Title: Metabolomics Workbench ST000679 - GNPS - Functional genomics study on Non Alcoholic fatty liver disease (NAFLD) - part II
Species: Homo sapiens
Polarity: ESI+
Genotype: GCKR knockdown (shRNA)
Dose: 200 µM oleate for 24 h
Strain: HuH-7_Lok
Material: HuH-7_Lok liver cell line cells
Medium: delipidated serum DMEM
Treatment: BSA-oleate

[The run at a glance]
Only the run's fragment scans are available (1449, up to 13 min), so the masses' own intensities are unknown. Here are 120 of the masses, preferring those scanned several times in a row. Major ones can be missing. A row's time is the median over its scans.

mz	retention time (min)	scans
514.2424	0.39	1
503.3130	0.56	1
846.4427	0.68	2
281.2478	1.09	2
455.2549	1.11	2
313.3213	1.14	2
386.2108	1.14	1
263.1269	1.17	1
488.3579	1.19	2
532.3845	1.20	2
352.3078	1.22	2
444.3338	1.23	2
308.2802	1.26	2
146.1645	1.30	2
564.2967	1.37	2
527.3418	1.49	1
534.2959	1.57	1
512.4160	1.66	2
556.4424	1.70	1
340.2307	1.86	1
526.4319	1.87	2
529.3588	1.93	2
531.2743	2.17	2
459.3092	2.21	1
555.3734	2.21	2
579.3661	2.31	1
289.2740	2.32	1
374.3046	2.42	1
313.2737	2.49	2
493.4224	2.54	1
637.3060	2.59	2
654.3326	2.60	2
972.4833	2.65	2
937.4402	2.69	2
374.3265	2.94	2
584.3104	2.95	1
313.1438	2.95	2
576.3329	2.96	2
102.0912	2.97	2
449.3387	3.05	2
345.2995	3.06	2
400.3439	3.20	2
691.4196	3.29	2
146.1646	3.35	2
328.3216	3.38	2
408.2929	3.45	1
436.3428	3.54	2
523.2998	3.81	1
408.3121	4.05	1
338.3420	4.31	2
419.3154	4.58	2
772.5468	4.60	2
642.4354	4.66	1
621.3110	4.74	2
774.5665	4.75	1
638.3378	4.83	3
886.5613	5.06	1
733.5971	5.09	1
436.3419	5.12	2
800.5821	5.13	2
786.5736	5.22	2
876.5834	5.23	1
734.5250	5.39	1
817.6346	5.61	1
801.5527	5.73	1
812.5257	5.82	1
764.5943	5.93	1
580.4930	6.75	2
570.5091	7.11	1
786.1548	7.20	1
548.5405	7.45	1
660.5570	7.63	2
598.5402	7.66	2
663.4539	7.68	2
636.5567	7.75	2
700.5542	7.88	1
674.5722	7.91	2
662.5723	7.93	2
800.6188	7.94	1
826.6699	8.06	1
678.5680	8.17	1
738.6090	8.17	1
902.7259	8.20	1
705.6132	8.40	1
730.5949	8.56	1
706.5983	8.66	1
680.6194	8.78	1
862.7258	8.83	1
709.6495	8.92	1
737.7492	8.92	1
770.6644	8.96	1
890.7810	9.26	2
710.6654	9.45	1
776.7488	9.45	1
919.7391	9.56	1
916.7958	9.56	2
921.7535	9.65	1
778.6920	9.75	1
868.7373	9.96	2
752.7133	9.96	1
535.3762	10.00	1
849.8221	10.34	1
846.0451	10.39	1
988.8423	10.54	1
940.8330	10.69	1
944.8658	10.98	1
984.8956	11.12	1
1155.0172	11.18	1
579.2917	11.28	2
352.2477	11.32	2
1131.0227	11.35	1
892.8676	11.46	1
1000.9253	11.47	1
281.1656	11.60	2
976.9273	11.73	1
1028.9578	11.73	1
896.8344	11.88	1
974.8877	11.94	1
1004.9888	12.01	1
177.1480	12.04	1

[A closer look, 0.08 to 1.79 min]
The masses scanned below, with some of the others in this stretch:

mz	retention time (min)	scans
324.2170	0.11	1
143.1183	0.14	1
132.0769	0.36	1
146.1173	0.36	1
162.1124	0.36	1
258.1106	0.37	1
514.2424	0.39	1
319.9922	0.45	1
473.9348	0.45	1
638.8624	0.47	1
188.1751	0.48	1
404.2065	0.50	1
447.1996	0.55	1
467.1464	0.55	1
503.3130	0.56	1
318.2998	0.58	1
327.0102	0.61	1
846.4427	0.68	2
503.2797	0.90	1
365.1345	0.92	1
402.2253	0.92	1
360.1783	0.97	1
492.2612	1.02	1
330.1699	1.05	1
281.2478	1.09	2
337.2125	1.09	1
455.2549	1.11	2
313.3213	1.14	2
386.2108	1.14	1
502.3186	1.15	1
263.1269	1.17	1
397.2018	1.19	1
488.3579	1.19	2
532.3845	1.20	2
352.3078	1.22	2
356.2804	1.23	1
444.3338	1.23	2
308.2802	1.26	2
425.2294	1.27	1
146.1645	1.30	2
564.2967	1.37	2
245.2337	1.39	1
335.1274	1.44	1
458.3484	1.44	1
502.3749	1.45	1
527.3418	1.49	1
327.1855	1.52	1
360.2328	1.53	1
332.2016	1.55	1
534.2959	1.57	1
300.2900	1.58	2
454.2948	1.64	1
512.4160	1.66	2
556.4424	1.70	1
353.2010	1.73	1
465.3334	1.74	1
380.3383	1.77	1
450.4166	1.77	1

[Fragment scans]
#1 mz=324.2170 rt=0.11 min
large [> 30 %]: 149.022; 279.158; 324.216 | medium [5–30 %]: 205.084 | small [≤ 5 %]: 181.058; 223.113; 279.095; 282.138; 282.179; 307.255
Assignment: Best ion formula, uncertain: C18H30NO4+. This spectrum alone may not be enough to confirm it.

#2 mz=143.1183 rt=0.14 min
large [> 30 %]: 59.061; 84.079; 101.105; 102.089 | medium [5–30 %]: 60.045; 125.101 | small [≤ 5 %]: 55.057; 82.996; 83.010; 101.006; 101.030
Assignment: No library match. No confident formula. By mass alone: 60.045 C2H6NO+, 59.061 C2H7N2+.

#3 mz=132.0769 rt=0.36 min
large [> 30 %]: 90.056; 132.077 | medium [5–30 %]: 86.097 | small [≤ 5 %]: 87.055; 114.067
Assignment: Creatine, C4H9N3O2, [M+H]+, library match (level 2). SMILES CN(CC(=O)O)C(=N)N. Compound class: Organic acids and derivatives / Carboxylic acids and derivatives.
Fragment ions: m/z 87.055 C3H7N2O+ (loss of CH3NO); m/z 90.056 C3H8NO2+ (loss of CH2N2); m/z 114.067 C4H8N3O+ (loss of H2O); m/z 132.077 C4H10N3O2+ precursor

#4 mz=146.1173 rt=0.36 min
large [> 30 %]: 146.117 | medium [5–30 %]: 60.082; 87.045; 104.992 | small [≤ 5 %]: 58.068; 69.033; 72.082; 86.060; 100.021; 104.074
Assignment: The ion is C7H16NO2+.

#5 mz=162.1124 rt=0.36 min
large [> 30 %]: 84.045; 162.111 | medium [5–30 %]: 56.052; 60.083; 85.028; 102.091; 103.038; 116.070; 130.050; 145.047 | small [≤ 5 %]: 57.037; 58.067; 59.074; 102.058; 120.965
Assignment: The ion is C7H16NO3+. Class: Organonitrogen compounds.
Fragment ions: m/z 84.045 C4H6NO+; m/z 85.028 C4H5O2+; m/z 102.091 C5H12NO+ (loss of C2H4O2); m/z 103.038 C4H7O3+ (loss of C3H9N); m/z 116.070 C5H10NO2+ (loss of C2H6O); m/z 162.111 C7H16NO3+ precursor

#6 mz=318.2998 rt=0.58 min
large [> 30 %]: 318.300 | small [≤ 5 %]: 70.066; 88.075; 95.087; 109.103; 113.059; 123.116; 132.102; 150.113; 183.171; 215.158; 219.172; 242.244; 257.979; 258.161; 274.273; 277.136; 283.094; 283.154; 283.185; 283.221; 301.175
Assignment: Best ion formula, uncertain: C18H40NO3+.
Fragment ions: m/z 70.066 C4H8N+; m/z 88.075 C4H10NO+; m/z 113.059 C6H9O2+; m/z 123.116 C9H15+; m/z 132.102 C6H14NO2+ (loss of C12H26O); m/z 150.113 C6H16NO3+ (loss of C12H24); m/z 274.273 C16H36NO2+ (loss of C2H4O); m/z 318.300 C18H40NO3+ precursor

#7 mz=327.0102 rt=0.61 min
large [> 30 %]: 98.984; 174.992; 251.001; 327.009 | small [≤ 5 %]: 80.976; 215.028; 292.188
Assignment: Best ion formula, uncertain: C9H19Cl3O4P+.

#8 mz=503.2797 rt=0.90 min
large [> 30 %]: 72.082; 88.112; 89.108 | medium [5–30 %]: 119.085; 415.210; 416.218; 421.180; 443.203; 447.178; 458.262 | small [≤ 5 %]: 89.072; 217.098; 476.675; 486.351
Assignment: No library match. No confident formula. By mass alone: 119.085 C9H11+, 89.108 C4H13N2+, 88.112 C5H14N+.

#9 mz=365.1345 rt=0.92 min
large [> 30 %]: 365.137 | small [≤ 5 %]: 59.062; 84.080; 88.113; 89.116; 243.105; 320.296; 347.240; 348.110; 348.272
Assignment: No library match. No confident formula. By mass alone: 88.113 C5H14N+, 84.080 C5H10N+. Possible markers: 84.080 (lysine or pipecolate immonium).

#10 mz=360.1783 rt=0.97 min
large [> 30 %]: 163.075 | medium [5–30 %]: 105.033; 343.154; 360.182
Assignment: [M+NH4]+ of C20H22O5; a weak lead is Di(propylene glycol) dibenzoate, CC(COCC(C)OC(=O)c1ccccc1)OC(=O)c1ccccc1 or something close to it.
Fragment ions: m/z 105.033 C7H5O+; m/z 163.075 C10H11O2+ (loss of C10H15NO3); m/z 343.154 C20H23O5+ (loss of NH3); m/z 360.182 C20H26NO5+ precursor
Structure candidates for C20H22O5 [M+NH4]+, most likely first: Di(propylene glycol) dibenzoate, CC(COCC(C)OC(=O)c1ccccc1)OC(=O)c1ccccc1: 0.40; 3-(3-benzoyloxypropoxy)propyl benzoate, O=C(OCCCOCCCOC(=O)c1ccccc1)c1ccccc1: 0.08; 2-(2-benzoyloxypropoxy)propyl benzoate, CC(COC(=O)c1ccccc1)OCC(C)OC(=O)c1ccccc1: 0.04; 2-(1-benzoyloxypropan-2-yloxy)propyl benzoate, CC(COC(=O)c1ccccc1)OC(C)COC(=O)c1ccccc1: 0.03; none of these: 0.45

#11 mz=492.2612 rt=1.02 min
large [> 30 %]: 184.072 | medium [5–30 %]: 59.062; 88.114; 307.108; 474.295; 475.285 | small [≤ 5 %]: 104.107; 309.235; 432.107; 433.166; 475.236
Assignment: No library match. No confident formula.

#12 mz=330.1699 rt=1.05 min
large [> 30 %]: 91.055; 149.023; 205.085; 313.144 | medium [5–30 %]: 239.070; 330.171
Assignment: [M+NH4]+ of C19H20O4: Benzyl butyl phthalate, CCCCOC(=O)c1ccccc1C(=O)OCc1ccccc1, or an isomer much like it. Class: Benzene and substituted derivatives.
Fragment ions: m/z 91.055 C7H7+; m/z 149.023 C8H5O3+ (loss of C11H19NO); m/z 205.085 C12H13O3+ (loss of C7H11NO); m/z 313.144 C19H21O4+ (loss of NH3); m/z 330.171 C19H24NO4+ precursor

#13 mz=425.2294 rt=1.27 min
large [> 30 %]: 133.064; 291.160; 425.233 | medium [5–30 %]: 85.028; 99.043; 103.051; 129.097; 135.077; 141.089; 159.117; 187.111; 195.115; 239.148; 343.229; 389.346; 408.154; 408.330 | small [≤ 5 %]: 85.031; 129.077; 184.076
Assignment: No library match. No confident formula. By mass alone: 159.117 C12H15+, 85.028 C4H5O2+.

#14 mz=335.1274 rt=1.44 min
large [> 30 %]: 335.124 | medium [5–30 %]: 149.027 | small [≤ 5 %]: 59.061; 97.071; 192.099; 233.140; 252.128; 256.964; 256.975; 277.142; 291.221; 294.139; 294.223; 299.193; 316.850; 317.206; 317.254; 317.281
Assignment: Best ion formula, uncertain: C19H20NaO4+. Another ion of the same compound would help confirm this.

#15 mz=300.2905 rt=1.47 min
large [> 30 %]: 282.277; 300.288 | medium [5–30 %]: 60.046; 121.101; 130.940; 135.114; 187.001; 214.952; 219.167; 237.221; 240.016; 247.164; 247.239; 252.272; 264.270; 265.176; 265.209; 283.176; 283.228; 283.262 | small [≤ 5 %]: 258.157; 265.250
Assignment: The ion is C18H38NO2+.
Fragment ions: m/z 121.101 C9H13+; m/z 237.221 C16H29O+; m/z 264.270 C18H34N+ (loss of 2 H2O); m/z 282.277 C18H36NO+ (loss of H2O); m/z 283.262 C18H35O2+ (loss of NH3); m/z 300.288 C18H38NO2+ precursor

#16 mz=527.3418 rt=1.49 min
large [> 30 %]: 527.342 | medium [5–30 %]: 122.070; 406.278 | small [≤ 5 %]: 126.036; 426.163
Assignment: Ion C30H47N4O2S+, likely [M]+ of C30H47N4O2S; structure open. Class: Diazines.
Fragment ions: m/z 122.070 C6H8N3+; m/z 126.036 C6H8NS+; m/z 406.278 C24H40NO2S+ (loss of C6H7N3); m/z 527.342 C30H47N4O2S+ precursor
Structure candidates for C30H47N4O2S [M]+, most likely first: CCCCCC=CCC=CCCCCCCCC(=O)OCCc1sc[n+](Cc2cnc(C)nc2N)c1C (in silico): 0.13; CCCCCC=CCC=CCCCCCCCC(=O)Nc1nc(C)ncc1C[n+]1csc(CCO)c1C (in silico): 0.06; none of these: 0.81

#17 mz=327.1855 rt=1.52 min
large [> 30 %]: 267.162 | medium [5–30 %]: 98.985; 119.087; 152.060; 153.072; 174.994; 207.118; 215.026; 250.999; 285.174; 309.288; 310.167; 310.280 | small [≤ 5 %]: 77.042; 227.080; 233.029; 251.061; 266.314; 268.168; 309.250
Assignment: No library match. Tentative formulas, best first: C20H24FN2O+ 0.88. If right, neutral C20H23FN2O, [M+H]+. Under C20H24FN2O+: assigned ions: 285.174 C18H22FN2+, 207.118 C13H16FO+, 153.072 C9H10FO+, 119.087 C6H12FO+.

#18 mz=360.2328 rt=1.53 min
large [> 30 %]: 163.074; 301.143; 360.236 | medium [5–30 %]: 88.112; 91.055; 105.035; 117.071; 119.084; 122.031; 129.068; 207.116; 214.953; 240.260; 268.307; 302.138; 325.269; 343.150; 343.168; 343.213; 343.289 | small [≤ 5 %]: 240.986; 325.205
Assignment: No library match. Tentative formulas, best first: C17H34N3O3S+ 0.09. By mass alone: 91.055 C7H7+, 88.112 C5H14N+.

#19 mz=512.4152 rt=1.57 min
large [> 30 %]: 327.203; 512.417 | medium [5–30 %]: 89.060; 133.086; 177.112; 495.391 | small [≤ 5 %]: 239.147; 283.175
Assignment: Ion C26H58NO8+, likely [M+NH4]+ of C26H54O8; structure open.

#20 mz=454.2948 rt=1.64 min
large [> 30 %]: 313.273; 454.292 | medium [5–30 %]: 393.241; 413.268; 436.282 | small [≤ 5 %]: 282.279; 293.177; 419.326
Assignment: A weak lead: LPE 16:0, C21H44NO7P, [M+H]+.
Fragment ions: m/z 282.279 C18H36NO+ (loss of C3H9O6P); m/z 313.273 C19H37O3+ (loss of C2H8NO4P); m/z 393.241 C19H38O6P+ (loss of C2H7NO); m/z 413.268 C19H42O7P+ (loss of C2H3N); m/z 436.282 C21H43NO6P+ (loss of H2O); m/z 454.292 C21H45NO7P+ precursor

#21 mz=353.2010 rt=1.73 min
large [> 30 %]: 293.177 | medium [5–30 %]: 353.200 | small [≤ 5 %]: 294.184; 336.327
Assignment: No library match. Tentative formulas, best first: C16H33O6S+ 0.08.

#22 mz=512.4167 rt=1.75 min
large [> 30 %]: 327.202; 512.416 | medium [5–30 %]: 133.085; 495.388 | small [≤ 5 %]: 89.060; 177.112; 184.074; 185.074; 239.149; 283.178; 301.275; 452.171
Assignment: Ion C26H58NO8+, likely [M+NH4]+ of C26H54O8; structure open. Class: Organooxygen compounds.
Fragment ions: m/z 89.060 C4H9O2+; m/z 133.085 C6H13O3+; m/z 177.112 C8H17O4+; m/z 327.202 C14H31O8+ (loss of C12H27N); m/z 495.388 C26H55O8+ (loss of NH3); m/z 512.416 C26H58NO8+ precursor
Structure candidates for C26H54O8 [M+NH4]+, most likely first: Dodecylheptaglycol, CCCCCCCCCCCCOCCOCCOCCOCCOCCOCCOCCO: 0.18; CCCCCCCCCCC(C)OCCOCCOCCOCCOCCOCCOCCO (in silico): 0.07; CCCCCCCC(CCCC)OCCOCCOCCOCCOCCOCCOCCO: 0.06; none of these: 0.69

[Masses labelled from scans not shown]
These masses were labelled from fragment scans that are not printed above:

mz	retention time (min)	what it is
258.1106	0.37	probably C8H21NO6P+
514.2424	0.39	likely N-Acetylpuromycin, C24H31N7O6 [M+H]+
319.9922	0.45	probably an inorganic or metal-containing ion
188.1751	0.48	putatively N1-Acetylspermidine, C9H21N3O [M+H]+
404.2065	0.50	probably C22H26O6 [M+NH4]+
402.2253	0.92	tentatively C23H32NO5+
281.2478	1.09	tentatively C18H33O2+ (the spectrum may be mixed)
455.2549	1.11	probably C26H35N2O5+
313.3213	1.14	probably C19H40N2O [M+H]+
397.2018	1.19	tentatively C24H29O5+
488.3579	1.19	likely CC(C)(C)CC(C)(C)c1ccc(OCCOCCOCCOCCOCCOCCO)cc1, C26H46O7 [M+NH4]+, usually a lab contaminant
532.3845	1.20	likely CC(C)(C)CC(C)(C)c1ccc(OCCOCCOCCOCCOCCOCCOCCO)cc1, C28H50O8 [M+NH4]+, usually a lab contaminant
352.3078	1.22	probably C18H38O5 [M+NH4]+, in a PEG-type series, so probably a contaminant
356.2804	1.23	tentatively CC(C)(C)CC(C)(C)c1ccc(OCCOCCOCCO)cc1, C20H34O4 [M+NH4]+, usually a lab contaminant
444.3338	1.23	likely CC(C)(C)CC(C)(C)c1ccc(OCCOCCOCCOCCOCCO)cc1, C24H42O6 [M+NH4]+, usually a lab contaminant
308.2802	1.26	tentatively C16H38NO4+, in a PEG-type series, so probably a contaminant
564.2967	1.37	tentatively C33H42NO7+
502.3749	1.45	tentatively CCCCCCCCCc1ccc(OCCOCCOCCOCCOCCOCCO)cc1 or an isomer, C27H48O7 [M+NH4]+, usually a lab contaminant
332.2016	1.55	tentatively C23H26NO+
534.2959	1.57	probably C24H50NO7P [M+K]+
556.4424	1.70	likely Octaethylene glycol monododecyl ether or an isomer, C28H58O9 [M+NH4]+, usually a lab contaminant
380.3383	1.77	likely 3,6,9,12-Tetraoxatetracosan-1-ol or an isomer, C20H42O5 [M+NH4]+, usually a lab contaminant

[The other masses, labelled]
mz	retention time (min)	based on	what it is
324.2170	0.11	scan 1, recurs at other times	tentatively C18H30NO4+ (perhaps background, or a peak's tail)
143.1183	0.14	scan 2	unassigned
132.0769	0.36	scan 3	putatively Creatine, C4H9N3O2 [M+H]+
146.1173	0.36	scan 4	probably C7H16NO2+
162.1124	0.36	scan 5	C7H16NO3+
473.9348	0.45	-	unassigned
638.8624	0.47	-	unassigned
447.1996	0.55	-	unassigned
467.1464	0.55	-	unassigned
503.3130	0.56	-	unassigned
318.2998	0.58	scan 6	tentatively C18H40NO3+
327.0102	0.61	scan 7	tentatively C9H19Cl3O4P+
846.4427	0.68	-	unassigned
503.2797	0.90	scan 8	unassigned
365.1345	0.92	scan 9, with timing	probably [M+Na]+ of the molecule that gives 360.1783 (tentatively Di(propylene glycol) dibenzoate or an isomer), usually a lab contaminant
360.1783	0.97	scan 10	tentatively Di(propylene glycol) dibenzoate or an isomer, C20H22O5 [M+NH4]+, usually a lab contaminant
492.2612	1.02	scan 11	unassigned
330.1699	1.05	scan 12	Benzyl butyl phthalate or an isomer, C19H20O4 [M+NH4]+, usually a lab contaminant
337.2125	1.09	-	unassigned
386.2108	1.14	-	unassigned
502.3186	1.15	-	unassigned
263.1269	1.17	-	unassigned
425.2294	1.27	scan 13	unassigned
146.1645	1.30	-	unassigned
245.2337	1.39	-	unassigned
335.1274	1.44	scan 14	tentatively C19H20NaO4+
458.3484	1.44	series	likely a PEG-type polymer or detergent, in a series with steps of C2H4O
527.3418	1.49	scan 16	probably C30H47N4O2S [M]+
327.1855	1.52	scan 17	unassigned
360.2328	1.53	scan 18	unassigned
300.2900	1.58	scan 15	C18H38NO2+
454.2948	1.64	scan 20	tentatively LPE 16:0, C21H44NO7P [M+H]+
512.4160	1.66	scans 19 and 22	probably C26H54O8 [M+NH4]+, in a PEG-type series, so probably a contaminant
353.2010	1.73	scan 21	unassigned
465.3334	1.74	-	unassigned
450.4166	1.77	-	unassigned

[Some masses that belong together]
- At 0.97 min, 2 masses probably come from one molecule, tentatively Di(propylene glycol) dibenzoate or an isomer (C20H22O5), usually a lab contaminant: 360.1783 [M+NH4]+ and 365.1345 [M+Na]+.